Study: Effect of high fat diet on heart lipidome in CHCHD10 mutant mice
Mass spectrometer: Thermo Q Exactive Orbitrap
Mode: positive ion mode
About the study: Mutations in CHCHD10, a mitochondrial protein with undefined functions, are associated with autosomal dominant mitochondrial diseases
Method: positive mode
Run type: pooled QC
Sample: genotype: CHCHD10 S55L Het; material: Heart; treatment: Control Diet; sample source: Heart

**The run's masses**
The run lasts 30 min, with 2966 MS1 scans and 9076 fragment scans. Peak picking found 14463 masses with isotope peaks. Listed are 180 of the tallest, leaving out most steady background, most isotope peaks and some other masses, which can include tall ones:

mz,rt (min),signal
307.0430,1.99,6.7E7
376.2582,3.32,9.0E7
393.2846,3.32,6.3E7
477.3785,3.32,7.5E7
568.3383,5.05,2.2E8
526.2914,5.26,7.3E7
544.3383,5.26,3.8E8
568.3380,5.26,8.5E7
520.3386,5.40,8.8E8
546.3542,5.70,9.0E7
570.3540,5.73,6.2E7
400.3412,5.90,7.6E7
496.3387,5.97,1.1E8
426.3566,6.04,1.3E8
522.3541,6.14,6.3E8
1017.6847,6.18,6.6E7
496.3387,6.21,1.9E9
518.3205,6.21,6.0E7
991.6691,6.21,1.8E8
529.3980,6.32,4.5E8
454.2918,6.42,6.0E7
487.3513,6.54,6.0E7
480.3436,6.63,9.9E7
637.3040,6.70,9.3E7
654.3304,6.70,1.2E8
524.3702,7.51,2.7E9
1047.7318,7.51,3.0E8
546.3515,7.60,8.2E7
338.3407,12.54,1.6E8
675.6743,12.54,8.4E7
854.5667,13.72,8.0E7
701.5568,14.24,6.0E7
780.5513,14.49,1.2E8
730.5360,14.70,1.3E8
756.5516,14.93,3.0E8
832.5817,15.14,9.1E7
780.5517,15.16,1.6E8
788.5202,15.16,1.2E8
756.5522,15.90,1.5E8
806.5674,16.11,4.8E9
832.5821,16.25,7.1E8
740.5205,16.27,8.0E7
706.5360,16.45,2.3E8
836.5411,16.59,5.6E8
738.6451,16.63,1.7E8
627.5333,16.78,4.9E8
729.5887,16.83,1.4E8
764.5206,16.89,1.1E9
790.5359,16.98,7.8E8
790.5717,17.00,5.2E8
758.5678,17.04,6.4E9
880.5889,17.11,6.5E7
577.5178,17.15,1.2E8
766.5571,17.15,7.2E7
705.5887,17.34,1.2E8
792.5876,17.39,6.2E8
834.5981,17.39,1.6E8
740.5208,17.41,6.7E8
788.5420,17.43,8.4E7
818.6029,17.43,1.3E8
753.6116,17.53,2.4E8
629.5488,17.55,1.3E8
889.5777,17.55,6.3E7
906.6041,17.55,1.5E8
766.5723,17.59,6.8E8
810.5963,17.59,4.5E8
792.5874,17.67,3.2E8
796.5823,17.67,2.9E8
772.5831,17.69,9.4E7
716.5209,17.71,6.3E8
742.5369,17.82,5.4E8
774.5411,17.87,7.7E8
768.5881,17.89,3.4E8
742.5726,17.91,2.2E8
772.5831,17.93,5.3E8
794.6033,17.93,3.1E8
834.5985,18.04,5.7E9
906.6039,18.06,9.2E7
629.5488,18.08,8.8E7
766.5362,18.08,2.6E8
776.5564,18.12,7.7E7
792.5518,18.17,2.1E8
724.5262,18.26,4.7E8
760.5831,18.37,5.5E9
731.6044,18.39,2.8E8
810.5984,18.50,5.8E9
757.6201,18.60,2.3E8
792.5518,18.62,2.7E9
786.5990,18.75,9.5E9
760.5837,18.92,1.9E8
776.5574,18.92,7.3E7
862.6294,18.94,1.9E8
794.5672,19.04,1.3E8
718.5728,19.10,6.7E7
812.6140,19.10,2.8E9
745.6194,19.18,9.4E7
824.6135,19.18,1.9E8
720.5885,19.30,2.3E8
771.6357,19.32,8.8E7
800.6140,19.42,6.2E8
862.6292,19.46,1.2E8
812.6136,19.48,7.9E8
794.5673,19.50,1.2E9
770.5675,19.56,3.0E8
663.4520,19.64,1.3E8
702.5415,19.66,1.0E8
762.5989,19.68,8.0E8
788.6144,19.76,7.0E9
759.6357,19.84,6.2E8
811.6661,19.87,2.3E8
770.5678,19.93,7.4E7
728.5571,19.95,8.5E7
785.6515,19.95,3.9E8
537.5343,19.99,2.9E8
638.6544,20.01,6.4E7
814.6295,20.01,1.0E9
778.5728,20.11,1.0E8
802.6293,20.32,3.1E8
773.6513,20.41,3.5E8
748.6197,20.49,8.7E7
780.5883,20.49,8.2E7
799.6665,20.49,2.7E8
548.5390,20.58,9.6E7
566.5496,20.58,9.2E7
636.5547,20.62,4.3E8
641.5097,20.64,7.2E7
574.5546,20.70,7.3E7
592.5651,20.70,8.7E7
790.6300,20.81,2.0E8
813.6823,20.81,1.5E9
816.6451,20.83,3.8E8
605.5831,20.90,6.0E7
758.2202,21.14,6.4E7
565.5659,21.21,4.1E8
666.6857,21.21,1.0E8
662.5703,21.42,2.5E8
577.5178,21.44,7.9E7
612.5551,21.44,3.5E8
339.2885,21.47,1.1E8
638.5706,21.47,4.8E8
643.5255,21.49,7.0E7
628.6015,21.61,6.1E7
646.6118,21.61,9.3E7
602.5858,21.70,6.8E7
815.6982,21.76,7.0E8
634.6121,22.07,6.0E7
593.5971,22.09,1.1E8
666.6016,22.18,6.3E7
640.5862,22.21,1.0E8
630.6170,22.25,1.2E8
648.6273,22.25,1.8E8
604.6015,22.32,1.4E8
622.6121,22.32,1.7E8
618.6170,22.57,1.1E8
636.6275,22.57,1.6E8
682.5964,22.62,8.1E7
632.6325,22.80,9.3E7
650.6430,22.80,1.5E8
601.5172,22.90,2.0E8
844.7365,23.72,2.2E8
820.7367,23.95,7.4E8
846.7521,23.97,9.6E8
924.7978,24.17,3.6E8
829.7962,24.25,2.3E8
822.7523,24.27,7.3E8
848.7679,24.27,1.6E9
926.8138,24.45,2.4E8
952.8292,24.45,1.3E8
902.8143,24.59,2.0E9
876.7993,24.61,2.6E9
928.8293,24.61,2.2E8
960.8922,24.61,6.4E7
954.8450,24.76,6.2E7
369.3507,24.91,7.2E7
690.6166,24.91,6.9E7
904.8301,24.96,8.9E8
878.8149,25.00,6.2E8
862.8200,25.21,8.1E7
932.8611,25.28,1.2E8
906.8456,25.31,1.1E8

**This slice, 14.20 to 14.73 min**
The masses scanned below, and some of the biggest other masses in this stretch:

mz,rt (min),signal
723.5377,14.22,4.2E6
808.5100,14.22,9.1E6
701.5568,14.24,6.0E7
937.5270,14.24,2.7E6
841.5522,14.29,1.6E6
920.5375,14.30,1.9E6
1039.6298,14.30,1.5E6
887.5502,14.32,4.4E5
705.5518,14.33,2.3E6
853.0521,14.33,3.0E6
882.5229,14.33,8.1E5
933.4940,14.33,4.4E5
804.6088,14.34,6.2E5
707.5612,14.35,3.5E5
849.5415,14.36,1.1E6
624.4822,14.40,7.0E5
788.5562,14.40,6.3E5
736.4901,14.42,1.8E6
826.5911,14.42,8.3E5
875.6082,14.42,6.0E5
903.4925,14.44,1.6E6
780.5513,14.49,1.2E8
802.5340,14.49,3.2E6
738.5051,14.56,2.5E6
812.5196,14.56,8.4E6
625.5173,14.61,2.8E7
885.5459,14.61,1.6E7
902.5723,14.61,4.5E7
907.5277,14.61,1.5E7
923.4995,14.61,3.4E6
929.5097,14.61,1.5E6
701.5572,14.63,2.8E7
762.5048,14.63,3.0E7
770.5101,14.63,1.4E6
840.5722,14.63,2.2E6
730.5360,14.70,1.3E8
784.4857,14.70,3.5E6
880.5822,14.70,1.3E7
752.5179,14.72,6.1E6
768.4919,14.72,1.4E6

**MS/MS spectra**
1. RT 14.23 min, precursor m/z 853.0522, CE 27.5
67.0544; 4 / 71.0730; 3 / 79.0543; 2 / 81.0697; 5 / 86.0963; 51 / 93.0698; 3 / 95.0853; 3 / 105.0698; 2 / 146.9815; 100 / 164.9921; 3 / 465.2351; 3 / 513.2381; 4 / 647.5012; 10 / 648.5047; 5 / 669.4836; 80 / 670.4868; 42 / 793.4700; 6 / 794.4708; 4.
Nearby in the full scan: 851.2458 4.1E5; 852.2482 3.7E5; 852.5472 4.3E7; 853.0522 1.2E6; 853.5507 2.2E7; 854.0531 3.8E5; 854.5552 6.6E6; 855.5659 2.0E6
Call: By mass alone: 86.0963 C5H12N+, 81.0697 C6H9+. Commonly read as 86.0963 (leucine or isoleucine immonium), though other structures fit. The spectrum may be mixed.

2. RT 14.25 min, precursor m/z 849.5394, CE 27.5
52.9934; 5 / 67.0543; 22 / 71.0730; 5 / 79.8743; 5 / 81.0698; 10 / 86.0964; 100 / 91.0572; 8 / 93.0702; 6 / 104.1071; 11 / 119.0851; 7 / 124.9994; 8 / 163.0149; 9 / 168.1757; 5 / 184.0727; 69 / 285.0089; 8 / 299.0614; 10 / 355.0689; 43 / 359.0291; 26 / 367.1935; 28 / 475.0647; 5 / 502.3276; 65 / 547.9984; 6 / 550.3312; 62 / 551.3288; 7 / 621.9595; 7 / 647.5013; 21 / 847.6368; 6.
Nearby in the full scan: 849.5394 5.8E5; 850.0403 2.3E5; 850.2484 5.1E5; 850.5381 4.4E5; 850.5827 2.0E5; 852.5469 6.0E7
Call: By mass alone: 119.0851 C9H11+, 104.1071 C5H14NO+, 93.0702 C7H9+, 86.0964 C5H12N+, 81.0698 C6H9+, 67.0543 C5H7+. The spectrum may be mixed.

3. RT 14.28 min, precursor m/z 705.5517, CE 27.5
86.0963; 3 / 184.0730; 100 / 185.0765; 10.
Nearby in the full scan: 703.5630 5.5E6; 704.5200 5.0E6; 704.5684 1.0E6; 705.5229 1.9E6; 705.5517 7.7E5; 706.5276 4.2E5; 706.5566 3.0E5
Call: C38H78N2O7P+; most likely C38H77N2O7P as [M+H]+. No structure assigned. The spectrum may be mixed.

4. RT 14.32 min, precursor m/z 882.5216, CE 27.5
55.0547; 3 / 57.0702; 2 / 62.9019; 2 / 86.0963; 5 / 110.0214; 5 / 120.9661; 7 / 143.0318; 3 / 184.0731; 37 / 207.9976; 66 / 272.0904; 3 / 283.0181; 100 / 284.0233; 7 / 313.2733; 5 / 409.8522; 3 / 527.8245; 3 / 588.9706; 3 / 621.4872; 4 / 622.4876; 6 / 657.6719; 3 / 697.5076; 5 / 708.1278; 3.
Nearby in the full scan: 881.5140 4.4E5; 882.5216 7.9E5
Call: Likely the lipid PS 42:8 (C48H78NO10P, [M+Na]+). Another ion of the same compound would help confirm this.
Fragment ions:
  m/z 621.4872 C41H65O4+
  m/z 313.2733 C19H37O3+
  m/z 283.0181 C6H13NaO9P+
  m/z 207.9976 C3H8NNaO6P+
  m/z 110.0214 C3H5NNaO2+
  m/z 86.0963 C5H12N+

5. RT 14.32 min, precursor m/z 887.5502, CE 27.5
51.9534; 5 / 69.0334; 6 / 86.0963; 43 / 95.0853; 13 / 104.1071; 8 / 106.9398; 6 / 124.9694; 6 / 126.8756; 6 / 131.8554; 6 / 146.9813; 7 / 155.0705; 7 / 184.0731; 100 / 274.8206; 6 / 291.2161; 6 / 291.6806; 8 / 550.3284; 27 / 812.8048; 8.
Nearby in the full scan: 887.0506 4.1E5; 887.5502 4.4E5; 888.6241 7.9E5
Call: By mass alone: 155.0705 C8H11O3+, 104.1071 C5H14NO+, 95.0853 C7H11+, 86.0963 C5H12N+, 69.0334 C4H5O+.

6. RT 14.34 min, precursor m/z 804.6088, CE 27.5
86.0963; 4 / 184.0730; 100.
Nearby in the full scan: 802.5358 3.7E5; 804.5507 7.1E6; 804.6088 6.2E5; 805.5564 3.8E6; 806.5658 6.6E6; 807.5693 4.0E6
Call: C44H87NO9P+; most likely C44H86NO9P as [M+H]+. No structure assigned. The spectrum may be mixed.
Fragment ions:
  m/z 86.0963 C5H12N+

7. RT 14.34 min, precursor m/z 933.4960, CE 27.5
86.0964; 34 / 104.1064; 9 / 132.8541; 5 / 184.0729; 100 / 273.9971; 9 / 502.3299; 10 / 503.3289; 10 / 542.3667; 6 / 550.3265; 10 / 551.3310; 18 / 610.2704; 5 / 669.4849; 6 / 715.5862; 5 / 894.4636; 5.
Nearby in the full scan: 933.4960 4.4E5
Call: By mass alone: 104.1064 C5H14NO+, 86.0964 C5H12N+.

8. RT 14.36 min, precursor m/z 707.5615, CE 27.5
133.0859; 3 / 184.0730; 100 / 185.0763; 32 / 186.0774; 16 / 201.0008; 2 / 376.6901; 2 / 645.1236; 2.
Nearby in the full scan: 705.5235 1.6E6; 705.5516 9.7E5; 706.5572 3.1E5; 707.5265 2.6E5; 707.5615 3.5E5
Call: Best ion formula, uncertain: C38H78N2O7P+. What was isolated is the M+2 isotope of that ion.

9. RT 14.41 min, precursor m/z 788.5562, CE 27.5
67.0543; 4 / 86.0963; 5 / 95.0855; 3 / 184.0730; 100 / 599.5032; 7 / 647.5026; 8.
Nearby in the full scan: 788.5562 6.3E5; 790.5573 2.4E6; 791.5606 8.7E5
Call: ether phosphatidylcholine; PC O-38:8; C46H78NO7P; [M+H]+. Only the total of carbons and double bonds is known.
Fragment ions:
  m/z 647.5026 C43H67O4+
  m/z 599.5032 C39H67O4+
  m/z 86.0963 C5H12N+

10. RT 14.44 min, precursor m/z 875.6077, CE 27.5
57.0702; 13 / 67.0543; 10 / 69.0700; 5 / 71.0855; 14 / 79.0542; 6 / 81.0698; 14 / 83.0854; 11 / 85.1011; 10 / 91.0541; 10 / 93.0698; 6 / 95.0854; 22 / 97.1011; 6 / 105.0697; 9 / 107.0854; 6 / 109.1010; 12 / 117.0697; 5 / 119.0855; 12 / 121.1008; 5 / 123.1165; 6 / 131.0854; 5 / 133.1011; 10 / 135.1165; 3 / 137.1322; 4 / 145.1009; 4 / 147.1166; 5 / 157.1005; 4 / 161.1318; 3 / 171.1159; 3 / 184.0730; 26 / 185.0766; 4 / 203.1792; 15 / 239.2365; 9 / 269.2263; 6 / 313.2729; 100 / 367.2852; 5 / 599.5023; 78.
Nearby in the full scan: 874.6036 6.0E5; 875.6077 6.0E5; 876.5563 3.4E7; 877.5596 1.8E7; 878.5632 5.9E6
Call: By mass alone: 133.1011 C10H13+, 123.1165 C9H15+, 121.1008 C9H13+, 119.0855 C9H11+, 109.1010 C8H13+, 107.0854 C8H11+, 105.0697 C8H9+, 97.1011 C7H13+, 95.0854 C7H11+, 93.0698 C7H9+, 91.0541 C7H7+, 85.1011 C6H13+, 83.0854 C6H11+, 81.0698 C6H9+, 79.0542 C6H7+, 71.0855 C5H11+, 69.0700 C5H9+, 67.0543 C5H7+, 57.0702 C4H9+.

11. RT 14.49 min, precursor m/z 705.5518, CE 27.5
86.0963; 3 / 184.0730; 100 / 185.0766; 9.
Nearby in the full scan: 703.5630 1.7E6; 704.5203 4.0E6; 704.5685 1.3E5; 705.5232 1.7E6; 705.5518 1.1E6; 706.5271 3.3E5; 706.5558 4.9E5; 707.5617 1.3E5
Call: C38H78N2O7P+; most likely C38H77N2O7P as [M+H]+. No structure assigned. The spectrum may be mixed.

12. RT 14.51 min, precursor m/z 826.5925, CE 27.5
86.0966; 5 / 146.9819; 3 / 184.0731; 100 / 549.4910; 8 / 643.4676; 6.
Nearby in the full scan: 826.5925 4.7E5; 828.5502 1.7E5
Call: Likely the lipid PC 38:4;O (C46H84NO9P, [M+H]+).
Fragment ions:
  m/z 643.4676 C36H68O7P+
  m/z 86.0966 C5H12N+

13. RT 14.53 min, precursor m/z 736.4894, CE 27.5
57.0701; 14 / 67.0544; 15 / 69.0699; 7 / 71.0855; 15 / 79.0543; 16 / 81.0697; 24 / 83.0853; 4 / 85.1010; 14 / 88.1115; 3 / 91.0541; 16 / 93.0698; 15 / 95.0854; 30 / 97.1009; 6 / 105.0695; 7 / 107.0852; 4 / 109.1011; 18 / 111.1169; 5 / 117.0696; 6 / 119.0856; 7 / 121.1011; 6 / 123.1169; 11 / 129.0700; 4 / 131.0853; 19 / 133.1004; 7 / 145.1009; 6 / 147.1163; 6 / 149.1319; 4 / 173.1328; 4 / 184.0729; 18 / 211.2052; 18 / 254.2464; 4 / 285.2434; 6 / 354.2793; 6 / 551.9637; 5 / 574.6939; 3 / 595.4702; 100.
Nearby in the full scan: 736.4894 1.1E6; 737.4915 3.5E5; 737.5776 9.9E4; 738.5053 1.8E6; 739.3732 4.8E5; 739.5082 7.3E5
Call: The ion is C41H71NO8P+.
Fragment ions:
  m/z 595.4702 C39H63O4+
  m/z 354.2793 C24H36NO+
  m/z 211.2052 C14H27O+
  m/z 149.1319 C11H17+
  m/z 147.1163 C11H15+
  m/z 145.1009 C11H13+
  m/z 133.1004 C10H13+
  m/z 131.0853 C10H11+
  m/z 123.1169 C9H15+
  m/z 121.1011 C9H13+
  m/z 119.0856 C9H11+
  m/z 117.0696 C9H9+
  m/z 111.1169 C8H15+
  m/z 109.1011 C8H13+
  m/z 107.0852 C8H11+
  m/z 105.0695 C8H9+
  m/z 97.1009 C7H13+
  m/z 95.0854 C7H11+
  m/z 93.0698 C7H9+
  m/z 91.0541 C7H7+
  m/z 85.1010 C6H13+
  m/z 83.0853 C6H11+
  m/z 81.0697 C6H9+
  m/z 79.0543 C6H7+
  m/z 71.0855 C5H11+
  m/z 69.0699 C5H9+
  m/z 67.0544 C5H7+
  m/z 57.0701 C4H9+

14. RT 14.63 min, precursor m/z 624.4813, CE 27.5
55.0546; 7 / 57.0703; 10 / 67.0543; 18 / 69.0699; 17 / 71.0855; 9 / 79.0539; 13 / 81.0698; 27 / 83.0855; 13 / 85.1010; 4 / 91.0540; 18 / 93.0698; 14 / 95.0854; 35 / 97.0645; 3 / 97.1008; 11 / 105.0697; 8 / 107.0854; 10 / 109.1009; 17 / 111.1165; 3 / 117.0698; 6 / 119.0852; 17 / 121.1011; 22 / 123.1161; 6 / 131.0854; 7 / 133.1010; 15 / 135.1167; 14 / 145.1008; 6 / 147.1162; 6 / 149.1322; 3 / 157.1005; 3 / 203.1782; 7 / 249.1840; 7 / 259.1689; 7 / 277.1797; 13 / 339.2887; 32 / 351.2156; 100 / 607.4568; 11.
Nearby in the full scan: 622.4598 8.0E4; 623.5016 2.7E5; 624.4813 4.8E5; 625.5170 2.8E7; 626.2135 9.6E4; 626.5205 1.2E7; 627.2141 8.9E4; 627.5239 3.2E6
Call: Best ion formula, uncertain: C36H66NO7+.
Fragment ions:
  m/z 607.4568 C36H63O7+ loss of NH3
  m/z 351.2156 C20H31O5+
  m/z 339.2887 C21H39O3+
  m/z 277.1797 C17H25O3+
  m/z 259.1689 C17H23O2+
  m/z 249.1840 C16H25O2+
  m/z 203.1782 C15H23+
  m/z 147.1162 C11H15+
  m/z 145.1008 C11H13+
  m/z 135.1167 C10H15+
  m/z 133.1010 C10H13+
  m/z 131.0854 C10H11+
  m/z 123.1161 C9H15+
  m/z 121.1011 C9H13+
  m/z 119.0852 C9H11+
  m/z 117.0698 C9H9+
  m/z 109.1009 C8H13+
  m/z 107.0854 C8H11+
  m/z 105.0697 C8H9+
  m/z 97.1008 C7H13+
  m/z 95.0854 C7H11+
  m/z 93.0698 C7H9+
  m/z 91.0540 C7H7+
  m/z 83.0855 C6H11+
  m/z 81.0698 C6H9+
  m/z 79.0539 C6H7+
  m/z 71.0855 C5H11+
  m/z 69.0699 C5H9+
  m/z 67.0543 C5H7+
  m/z 57.0703 C4H9+
  m/z 55.0546 C4H7+

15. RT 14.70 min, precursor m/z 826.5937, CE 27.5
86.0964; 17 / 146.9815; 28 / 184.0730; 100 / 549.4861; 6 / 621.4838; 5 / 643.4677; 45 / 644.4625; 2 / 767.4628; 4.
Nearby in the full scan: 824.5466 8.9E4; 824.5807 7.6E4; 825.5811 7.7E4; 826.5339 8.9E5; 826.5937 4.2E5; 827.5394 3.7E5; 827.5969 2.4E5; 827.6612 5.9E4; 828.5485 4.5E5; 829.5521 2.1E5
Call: Likely the lipid PC 38:4;O (C46H84NO9P, [M+H]+). The spectrum may be mixed.
Fragment ions:
  m/z 643.4677 C36H68O7P+
  m/z 621.4838 C34H70O7P+
  m/z 549.4861 C35H65O4+
  m/z 86.0964 C5H12N+

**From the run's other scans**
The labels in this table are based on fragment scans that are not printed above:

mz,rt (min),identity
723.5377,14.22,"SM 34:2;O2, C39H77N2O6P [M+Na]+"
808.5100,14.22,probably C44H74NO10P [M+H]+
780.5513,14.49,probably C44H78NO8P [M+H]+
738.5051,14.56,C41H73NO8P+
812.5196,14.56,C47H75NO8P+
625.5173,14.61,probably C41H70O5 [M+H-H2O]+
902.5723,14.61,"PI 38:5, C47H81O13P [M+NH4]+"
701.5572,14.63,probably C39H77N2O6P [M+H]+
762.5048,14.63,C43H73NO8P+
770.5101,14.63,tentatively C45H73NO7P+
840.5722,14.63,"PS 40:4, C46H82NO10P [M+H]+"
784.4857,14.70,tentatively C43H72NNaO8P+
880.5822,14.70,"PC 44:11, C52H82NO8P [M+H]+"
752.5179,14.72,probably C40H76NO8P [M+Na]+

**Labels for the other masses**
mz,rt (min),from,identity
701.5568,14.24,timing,probably [M+H]+ of the molecule that gives 723.5377 (SM 34:2;O2)
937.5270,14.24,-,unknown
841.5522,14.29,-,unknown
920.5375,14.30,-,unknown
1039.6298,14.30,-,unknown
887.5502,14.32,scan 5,unknown
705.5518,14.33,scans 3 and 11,probably C38H77N2O7P [M+H]+ (the spectrum may be mixed)
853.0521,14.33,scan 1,unknown
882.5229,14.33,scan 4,"likely PS 42:8, C48H78NO10P [M+Na]+"
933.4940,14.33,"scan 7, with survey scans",probably an isotope peak of 932.4934
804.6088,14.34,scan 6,probably C44H86NO9P [M+H]+ (the spectrum may be mixed)
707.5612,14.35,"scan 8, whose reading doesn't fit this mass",unknown
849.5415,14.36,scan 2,unknown
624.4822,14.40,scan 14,tentatively C36H66NO7+
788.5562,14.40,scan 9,"PC O-38:8, C46H78NO7P [M+H]+"
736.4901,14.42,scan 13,C41H71NO8P+
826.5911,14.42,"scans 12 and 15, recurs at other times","likely PC 38:4;O, C46H84NO9P [M+H]+ (perhaps background, or a peak's tail)"
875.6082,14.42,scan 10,unknown
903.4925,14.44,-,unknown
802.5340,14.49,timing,probably [M+Na]+ of the molecule that gives 780.5513 (C44H78NO8P)
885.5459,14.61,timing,probably [M+H]+ of the molecule that gives 902.5723 (PI 38:5)
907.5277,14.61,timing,probably [M+Na]+ of the molecule that gives 902.5723 (PI 38:5)
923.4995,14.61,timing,probably [M+K]+ of the molecule that gives 902.5723 (PI 38:5)
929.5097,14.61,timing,probably [M+2Na-H]+ of the molecule that gives 902.5723 (PI 38:5)
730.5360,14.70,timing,probably [M+H]+ of the molecule that gives 752.5179 (C40H76NO8P)
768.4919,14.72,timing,probably [M+K]+ of the molecule that gives 752.5179 (C40H76NO8P)

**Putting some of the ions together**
- At 14.22 min, 2 masses probably come from one molecule, SM 34:2;O2 (C39H77N2O6P): 723.5377 [M+Na]+ and 701.5568 [M+H]+.
- At 14.49 min, 2 masses probably come from one molecule, C44H78NO8P: 780.5513 [M+H]+ and 802.5340 [M+Na]+.
- At 14.61 min, 5 masses probably come from one molecule, PI 38:5 (C47H81O13P): 902.5723 [M+NH4]+, 885.5459 [M+H]+, 907.5277 [M+Na]+, 923.4995 [M+K]+ and 929.5097 [M+2Na-H]+.
- At 14.72 min, 3 masses probably come from one molecule, C40H76NO8P: 752.5179 [M+Na]+, 730.5360 [M+H]+ and 768.4919 [M+K]+.